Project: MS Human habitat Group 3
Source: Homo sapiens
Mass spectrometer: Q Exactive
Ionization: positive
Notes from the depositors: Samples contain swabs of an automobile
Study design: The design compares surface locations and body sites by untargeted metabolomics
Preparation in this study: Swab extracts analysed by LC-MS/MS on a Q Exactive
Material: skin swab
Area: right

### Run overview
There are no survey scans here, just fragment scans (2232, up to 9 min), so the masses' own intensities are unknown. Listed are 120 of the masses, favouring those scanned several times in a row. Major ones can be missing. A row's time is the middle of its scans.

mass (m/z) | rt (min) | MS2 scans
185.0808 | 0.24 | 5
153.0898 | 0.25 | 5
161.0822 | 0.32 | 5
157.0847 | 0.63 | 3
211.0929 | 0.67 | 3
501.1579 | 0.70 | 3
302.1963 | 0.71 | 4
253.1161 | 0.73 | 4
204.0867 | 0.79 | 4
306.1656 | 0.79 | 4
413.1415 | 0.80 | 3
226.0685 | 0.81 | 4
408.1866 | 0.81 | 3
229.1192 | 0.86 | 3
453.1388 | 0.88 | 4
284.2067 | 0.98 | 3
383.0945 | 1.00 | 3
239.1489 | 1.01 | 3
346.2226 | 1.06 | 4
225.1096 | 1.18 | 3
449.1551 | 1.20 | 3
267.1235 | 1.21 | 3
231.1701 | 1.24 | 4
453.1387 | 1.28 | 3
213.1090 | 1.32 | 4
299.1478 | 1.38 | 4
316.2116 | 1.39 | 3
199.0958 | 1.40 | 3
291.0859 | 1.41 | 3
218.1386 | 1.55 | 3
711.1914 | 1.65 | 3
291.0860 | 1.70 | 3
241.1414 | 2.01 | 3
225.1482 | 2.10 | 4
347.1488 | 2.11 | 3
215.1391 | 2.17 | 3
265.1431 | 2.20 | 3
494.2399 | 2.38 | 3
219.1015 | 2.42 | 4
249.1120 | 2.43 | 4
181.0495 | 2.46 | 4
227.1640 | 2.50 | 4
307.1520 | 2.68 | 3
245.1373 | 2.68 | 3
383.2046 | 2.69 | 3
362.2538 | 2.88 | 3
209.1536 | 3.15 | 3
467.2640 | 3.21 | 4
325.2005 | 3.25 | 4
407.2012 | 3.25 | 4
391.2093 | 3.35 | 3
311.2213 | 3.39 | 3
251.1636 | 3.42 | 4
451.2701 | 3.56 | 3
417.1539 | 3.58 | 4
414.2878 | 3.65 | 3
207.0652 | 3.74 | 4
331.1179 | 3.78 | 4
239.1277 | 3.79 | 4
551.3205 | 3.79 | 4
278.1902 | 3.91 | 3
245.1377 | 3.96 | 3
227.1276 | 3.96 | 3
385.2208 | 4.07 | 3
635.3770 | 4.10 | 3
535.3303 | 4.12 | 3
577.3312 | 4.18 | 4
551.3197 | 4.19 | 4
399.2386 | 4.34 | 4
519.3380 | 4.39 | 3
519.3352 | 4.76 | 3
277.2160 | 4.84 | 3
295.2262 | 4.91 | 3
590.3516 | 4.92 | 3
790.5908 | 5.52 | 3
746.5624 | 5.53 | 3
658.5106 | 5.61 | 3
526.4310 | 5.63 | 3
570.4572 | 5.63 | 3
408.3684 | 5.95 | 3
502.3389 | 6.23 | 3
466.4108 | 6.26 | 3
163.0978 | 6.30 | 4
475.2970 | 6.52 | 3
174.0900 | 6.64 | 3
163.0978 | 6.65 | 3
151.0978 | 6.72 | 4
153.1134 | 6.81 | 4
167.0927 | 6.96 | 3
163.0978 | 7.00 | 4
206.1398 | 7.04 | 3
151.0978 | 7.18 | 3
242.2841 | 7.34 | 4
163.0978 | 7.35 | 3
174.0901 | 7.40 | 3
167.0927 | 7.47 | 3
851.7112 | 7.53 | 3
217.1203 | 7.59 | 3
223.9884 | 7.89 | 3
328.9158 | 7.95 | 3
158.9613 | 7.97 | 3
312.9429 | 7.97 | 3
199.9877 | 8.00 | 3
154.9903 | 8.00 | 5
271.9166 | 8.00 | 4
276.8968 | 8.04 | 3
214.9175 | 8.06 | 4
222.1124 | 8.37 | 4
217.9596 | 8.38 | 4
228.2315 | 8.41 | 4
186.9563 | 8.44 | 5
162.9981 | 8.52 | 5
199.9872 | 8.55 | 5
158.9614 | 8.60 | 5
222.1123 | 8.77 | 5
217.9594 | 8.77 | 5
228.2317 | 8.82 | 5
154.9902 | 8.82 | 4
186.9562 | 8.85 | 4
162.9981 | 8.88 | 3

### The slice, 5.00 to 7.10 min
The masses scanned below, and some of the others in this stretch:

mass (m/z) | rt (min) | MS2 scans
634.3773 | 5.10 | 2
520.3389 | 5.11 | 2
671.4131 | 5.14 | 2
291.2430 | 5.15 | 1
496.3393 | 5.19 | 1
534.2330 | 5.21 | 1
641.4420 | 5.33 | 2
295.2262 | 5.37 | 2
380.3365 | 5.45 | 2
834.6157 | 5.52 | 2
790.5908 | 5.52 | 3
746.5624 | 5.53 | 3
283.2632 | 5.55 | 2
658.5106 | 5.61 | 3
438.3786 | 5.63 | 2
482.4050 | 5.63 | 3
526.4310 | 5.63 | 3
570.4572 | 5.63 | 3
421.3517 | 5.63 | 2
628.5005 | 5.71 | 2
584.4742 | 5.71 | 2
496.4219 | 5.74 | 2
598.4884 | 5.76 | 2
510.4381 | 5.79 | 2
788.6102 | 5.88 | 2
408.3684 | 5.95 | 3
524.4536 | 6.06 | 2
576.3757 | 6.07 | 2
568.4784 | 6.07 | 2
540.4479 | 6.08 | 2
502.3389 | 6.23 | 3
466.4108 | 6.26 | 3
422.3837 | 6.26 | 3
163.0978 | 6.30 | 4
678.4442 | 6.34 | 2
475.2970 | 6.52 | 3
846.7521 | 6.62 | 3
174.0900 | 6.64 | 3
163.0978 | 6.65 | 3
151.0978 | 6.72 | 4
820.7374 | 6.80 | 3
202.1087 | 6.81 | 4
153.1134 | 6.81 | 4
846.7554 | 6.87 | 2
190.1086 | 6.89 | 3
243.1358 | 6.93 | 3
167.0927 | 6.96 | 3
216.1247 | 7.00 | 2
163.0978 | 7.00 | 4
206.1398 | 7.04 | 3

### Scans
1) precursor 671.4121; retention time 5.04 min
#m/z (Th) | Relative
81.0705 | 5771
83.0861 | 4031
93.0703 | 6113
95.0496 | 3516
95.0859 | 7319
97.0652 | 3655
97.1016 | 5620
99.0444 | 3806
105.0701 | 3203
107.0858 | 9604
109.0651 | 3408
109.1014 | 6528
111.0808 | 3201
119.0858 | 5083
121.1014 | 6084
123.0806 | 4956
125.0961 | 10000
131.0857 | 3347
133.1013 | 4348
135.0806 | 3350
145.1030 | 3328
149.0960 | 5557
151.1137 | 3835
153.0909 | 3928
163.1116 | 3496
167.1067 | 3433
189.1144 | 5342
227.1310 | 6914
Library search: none. Tentative formulas, best first: C34H59N2O11+, score 0.16. Small ions: 109.1014 C8H13+, 107.0858 C8H11+, 95.0859 C7H11+, 93.0703 C7H9+, 81.0705 C6H9+.

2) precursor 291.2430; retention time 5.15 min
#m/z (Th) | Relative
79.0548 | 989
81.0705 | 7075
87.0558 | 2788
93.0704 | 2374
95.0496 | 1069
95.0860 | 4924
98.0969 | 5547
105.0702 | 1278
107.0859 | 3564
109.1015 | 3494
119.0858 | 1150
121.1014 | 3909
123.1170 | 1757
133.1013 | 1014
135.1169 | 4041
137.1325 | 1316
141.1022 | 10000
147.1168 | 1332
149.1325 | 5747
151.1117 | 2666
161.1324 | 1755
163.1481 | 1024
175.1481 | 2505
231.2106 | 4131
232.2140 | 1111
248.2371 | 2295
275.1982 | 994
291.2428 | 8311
Best ion formula, uncertain: C18H31N2O+.

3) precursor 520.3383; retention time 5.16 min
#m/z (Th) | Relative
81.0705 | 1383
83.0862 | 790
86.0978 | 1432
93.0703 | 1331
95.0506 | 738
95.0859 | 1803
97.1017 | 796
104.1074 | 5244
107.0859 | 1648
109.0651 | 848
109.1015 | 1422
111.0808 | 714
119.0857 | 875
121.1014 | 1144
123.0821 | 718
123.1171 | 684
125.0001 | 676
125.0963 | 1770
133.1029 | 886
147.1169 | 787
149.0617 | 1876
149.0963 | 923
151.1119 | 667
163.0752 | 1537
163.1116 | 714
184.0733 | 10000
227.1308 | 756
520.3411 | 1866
Peaks explained: 184.0733 C5H15NO4P+, 104.1074 C5H14NO+, 95.0859 C7H11+. lysophosphatidylcholine; LPC 18:2; C26H50NO7P; [M+H]+. The chain is known only by its carbons and double bonds.

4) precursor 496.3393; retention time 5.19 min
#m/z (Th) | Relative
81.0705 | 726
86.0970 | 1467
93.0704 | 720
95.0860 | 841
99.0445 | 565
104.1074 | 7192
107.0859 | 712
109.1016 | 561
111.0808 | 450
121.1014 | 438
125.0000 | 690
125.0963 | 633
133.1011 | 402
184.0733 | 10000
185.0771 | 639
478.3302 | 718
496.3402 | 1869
Assigned ions: 184.0733 C5H15NO4P+, 104.1074 C5H14NO+, 86.0970 C5H12N+. Lipid: LPC 16:0 (C24H50NO7P, [M+H]+).

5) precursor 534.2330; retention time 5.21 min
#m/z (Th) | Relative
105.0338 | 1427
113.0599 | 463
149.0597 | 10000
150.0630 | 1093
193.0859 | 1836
Ion C27H36NO10+, likely [M+NH4]+ of C27H32O10; structure open. Class: Benzene and substituted derivatives.
Chance of each structure for C27H32O10 [M+NH4]+: O=C(CCCC(=O)OCCOCCOC(=O)c1ccccc1)OCCOCCOC(=O)c1ccccc1 (in silico) 17%; CC(CC(=O)OCCOCCOC(=O)c1ccccc1)C(=O)OCCOCCOC(=O)c1ccccc1 (in silico) 3%; something else 80%

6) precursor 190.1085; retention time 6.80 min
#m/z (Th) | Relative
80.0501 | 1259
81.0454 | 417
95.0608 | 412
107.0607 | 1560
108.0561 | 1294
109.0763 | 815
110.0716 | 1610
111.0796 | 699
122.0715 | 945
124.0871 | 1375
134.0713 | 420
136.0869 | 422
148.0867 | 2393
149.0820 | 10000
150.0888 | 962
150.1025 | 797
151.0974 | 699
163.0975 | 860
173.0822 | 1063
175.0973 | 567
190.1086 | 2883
Fragment formulas: 149.0820 C7H9N4+, 148.0867 C8H10N3+, 110.0716 C5H8N3+. Composition C9H12N5+; not identified further.

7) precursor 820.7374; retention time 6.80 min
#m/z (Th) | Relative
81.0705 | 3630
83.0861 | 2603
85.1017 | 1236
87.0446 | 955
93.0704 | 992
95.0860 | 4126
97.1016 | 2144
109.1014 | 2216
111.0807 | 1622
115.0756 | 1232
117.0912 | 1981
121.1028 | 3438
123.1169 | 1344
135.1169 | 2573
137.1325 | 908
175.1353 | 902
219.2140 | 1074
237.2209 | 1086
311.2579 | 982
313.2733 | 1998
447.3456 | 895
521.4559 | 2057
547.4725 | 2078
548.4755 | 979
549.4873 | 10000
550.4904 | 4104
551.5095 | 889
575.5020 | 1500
triacylglycerol; TG 48:2; C51H94O6; [M+NH4]+. Sum composition; the individual chains are not resolved.

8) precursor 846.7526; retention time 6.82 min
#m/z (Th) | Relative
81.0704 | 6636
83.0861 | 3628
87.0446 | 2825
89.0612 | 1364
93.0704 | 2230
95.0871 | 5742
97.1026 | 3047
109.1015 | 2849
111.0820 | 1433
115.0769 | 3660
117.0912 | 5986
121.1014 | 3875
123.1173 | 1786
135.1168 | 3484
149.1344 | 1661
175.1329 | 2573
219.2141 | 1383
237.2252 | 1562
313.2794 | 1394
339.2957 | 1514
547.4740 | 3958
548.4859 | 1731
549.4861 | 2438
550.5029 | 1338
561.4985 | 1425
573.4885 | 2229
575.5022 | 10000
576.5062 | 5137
Assigned ions: 575.5022 C37H67O4+, 81.0704 C6H9+. [M+NH4]+ of TG 50:3, C53H96O6 (rule-based lipid annotation).

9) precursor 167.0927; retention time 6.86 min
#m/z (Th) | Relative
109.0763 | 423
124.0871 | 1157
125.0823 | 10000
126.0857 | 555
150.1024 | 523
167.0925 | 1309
Composition C7H11N4O+; not identified further. Class: Organonitrogen compounds.

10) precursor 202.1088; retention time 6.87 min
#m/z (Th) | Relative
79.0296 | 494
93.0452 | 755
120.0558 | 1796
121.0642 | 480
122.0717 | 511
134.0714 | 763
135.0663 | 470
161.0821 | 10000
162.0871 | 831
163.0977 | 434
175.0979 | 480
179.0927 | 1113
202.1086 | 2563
Composition C10H12N5+; not identified further.

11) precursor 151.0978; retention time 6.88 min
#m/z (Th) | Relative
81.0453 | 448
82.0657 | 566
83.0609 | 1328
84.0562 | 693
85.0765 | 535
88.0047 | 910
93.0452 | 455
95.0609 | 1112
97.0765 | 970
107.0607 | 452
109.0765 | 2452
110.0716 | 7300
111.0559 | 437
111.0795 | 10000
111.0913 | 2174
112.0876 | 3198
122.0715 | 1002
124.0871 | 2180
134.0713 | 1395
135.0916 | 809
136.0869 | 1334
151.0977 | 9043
Composition C7H11N4+; not identified further.

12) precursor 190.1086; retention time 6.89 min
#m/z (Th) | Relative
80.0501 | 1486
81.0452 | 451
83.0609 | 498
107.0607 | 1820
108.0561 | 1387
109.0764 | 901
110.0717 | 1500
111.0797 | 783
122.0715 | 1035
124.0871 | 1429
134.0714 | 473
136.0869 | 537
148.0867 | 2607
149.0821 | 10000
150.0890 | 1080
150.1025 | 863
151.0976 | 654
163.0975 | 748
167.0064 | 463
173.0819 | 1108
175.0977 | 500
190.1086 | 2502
Composition C9H12N5+; not identified further.

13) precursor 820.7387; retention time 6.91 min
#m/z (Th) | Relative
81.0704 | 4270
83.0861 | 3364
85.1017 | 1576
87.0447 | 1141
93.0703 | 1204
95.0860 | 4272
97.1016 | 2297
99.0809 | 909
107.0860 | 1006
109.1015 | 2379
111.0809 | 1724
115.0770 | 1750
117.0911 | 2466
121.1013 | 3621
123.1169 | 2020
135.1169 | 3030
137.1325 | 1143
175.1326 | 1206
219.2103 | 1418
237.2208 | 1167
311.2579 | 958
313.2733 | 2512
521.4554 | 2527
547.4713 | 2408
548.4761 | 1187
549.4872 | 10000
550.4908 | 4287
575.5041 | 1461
Assigned product ions: 549.4872 C35H65O4+, 521.4554 C33H61O4+, 135.1169 C10H15+, 95.0860 C7H11+, 83.0861 C6H11+, 81.0704 C6H9+. [M+NH4]+ of TG 48:2, C51H94O6 (rule-based lipid annotation). Sum composition; the individual chains are not resolved.

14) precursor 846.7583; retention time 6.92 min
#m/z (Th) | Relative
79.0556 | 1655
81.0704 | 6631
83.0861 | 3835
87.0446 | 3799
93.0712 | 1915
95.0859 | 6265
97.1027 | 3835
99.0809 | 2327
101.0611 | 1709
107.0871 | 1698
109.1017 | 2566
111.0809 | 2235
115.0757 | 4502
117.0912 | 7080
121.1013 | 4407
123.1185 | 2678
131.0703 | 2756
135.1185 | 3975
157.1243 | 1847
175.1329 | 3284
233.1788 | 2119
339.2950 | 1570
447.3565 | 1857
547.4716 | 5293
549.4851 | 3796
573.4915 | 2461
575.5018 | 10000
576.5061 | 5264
Lipid: TG 50:3 (C53H96O6, [M+NH4]+). Sum composition; the individual chains are not resolved.

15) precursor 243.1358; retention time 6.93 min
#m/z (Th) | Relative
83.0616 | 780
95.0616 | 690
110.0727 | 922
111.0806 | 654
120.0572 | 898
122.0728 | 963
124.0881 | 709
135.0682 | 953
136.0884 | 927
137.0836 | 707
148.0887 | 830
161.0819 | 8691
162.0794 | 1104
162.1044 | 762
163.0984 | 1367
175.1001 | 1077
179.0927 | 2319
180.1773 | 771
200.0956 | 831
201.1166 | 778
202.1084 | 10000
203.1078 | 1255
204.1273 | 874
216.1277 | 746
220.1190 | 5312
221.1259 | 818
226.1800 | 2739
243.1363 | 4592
Composition C12H15N6+; not identified further. Another ion of the same compound would help confirm this.

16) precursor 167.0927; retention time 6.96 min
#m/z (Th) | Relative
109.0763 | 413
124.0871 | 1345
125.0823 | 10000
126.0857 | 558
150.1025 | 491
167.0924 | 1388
Composition C7H11N4O+; not identified further. Class: Organonitrogen compounds.

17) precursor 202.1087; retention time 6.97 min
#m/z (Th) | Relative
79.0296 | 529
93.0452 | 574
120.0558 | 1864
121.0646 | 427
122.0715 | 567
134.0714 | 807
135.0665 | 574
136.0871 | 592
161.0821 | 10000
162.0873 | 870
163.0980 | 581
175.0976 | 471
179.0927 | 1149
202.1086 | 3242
Fragment formulas: 161.0821 C8H9N4+, 136.0871 C7H10N3+, 134.0714 C7H8N3+, 120.0558 C6H6N3+. Composition C10H12N5+; not identified further.

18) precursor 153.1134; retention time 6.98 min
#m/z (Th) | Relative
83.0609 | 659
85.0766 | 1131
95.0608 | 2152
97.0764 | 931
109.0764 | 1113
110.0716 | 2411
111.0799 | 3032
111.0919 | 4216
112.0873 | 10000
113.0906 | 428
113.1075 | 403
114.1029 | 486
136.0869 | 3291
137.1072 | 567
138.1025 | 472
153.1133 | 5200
Fragments: 136.0869 C7H10N3+, 112.0873 C5H10N3+, 111.0919 C6H11N2+, 110.0716 C5H8N3+. Composition C7H13N4+; not identified further.

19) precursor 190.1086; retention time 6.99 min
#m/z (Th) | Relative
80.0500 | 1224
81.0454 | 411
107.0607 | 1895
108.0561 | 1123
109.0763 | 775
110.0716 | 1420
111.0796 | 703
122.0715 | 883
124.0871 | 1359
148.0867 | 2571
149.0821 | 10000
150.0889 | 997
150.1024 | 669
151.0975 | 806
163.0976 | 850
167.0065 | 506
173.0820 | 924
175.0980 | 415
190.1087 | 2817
Assigned product ions: 149.0821 C7H9N4+, 148.0867 C8H10N3+. Composition C9H12N5+; not identified further.

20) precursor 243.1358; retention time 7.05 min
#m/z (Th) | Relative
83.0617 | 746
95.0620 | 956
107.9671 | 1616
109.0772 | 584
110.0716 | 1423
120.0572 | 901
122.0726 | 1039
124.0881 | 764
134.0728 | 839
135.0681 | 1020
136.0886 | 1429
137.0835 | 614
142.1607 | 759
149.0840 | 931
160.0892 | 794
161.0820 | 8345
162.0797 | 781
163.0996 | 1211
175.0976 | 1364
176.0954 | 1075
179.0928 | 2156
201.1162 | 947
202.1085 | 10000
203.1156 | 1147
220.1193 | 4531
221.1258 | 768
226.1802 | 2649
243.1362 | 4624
Composition C12H15N6+; not identified further. Another ion of the same compound would help confirm this.

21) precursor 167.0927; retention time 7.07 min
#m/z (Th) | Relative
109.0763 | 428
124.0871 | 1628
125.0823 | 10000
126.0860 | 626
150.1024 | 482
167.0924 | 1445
Fragment formulas: 125.0823 C5H9N4+, 124.0871 C6H10N3+, 109.0763 C6H9N2+. Composition C7H11N4O+; not identified further. Class: Organonitrogen compounds.

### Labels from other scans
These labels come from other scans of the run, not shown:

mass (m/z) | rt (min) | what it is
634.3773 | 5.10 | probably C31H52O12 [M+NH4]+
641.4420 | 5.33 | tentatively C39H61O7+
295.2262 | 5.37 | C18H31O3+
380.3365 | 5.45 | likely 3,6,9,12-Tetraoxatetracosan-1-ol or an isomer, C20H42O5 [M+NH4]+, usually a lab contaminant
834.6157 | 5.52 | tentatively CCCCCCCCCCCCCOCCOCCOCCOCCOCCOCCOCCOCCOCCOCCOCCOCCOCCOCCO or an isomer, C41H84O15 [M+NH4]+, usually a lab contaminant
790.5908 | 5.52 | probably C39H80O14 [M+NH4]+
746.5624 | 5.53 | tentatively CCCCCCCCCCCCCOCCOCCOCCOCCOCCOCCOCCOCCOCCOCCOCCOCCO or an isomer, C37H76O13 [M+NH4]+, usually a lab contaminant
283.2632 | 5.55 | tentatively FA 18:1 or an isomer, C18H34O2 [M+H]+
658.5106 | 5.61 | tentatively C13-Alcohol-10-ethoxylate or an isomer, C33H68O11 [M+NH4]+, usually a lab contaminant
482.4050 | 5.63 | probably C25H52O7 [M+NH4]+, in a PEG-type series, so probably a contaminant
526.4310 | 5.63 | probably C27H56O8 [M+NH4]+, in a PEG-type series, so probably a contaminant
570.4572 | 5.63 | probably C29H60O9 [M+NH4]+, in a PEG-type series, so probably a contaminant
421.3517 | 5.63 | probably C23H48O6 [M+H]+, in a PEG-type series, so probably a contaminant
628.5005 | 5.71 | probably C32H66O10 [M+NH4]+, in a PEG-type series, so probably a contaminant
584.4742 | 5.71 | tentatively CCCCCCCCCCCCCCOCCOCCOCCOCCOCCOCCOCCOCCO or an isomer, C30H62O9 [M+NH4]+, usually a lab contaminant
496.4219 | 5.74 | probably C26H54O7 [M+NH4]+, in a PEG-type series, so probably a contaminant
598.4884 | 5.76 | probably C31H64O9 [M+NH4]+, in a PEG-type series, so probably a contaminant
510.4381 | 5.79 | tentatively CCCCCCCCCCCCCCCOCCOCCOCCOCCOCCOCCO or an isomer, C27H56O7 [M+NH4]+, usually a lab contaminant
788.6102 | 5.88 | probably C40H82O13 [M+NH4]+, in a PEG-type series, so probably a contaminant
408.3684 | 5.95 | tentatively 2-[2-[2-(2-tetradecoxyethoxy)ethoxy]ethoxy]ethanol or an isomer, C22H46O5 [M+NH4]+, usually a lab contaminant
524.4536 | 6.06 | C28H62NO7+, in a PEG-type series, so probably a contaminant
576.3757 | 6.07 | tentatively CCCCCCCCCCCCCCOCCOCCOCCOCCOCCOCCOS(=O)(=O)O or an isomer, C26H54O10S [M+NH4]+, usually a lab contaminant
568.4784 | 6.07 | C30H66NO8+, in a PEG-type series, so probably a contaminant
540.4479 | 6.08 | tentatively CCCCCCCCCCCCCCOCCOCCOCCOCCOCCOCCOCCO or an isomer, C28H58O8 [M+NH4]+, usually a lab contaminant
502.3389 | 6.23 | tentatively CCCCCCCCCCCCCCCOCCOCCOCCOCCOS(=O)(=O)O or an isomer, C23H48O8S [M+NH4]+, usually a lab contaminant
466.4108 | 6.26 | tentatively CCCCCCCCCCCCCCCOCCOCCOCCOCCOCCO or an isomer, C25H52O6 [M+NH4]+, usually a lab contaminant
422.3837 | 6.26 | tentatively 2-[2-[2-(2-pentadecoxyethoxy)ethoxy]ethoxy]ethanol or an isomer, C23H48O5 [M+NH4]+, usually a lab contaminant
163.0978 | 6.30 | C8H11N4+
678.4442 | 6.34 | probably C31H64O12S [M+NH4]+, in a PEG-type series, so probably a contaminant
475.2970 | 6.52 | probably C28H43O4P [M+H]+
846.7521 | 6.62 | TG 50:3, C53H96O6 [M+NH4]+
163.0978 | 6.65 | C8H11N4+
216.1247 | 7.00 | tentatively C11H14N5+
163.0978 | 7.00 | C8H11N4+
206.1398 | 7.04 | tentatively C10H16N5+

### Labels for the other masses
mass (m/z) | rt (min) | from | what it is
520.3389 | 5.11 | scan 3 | LPC 18:2, C26H50NO7P [M+H]+
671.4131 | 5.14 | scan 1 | unlabelled
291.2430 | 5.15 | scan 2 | tentatively C18H31N2O+
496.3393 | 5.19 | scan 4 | LPC 16:0, C24H50NO7P [M+H]+
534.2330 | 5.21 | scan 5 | probably C27H32O10 [M+NH4]+
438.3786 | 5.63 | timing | probably [M+NH4]+ of the molecule that gives 421.3517 (C23H48O6), in a PEG-type series, so probably a contaminant
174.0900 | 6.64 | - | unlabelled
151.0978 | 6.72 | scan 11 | C7H11N4+
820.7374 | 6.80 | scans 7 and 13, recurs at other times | TG 48:2, C51H94O6 [M+NH4]+ (perhaps background, or a peak's tail)
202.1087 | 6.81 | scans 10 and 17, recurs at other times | C10H12N5+ (perhaps background, or a peak's tail)
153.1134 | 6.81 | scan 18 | C7H13N4+
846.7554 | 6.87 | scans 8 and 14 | TG 50:3, C53H96O6 [M+NH4]+
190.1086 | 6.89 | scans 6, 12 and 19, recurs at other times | C9H12N5+ (perhaps background, or a peak's tail)
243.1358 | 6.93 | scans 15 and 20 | probably C12H15N6+
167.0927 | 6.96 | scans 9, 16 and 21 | C7H11N4O+

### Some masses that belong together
- At 5.63 min, 2 masses probably come from one molecule, C23H48O6, in a PEG-type series, so probably a contaminant: 421.3517 [M+H]+ and 438.3786 [M+NH4]+.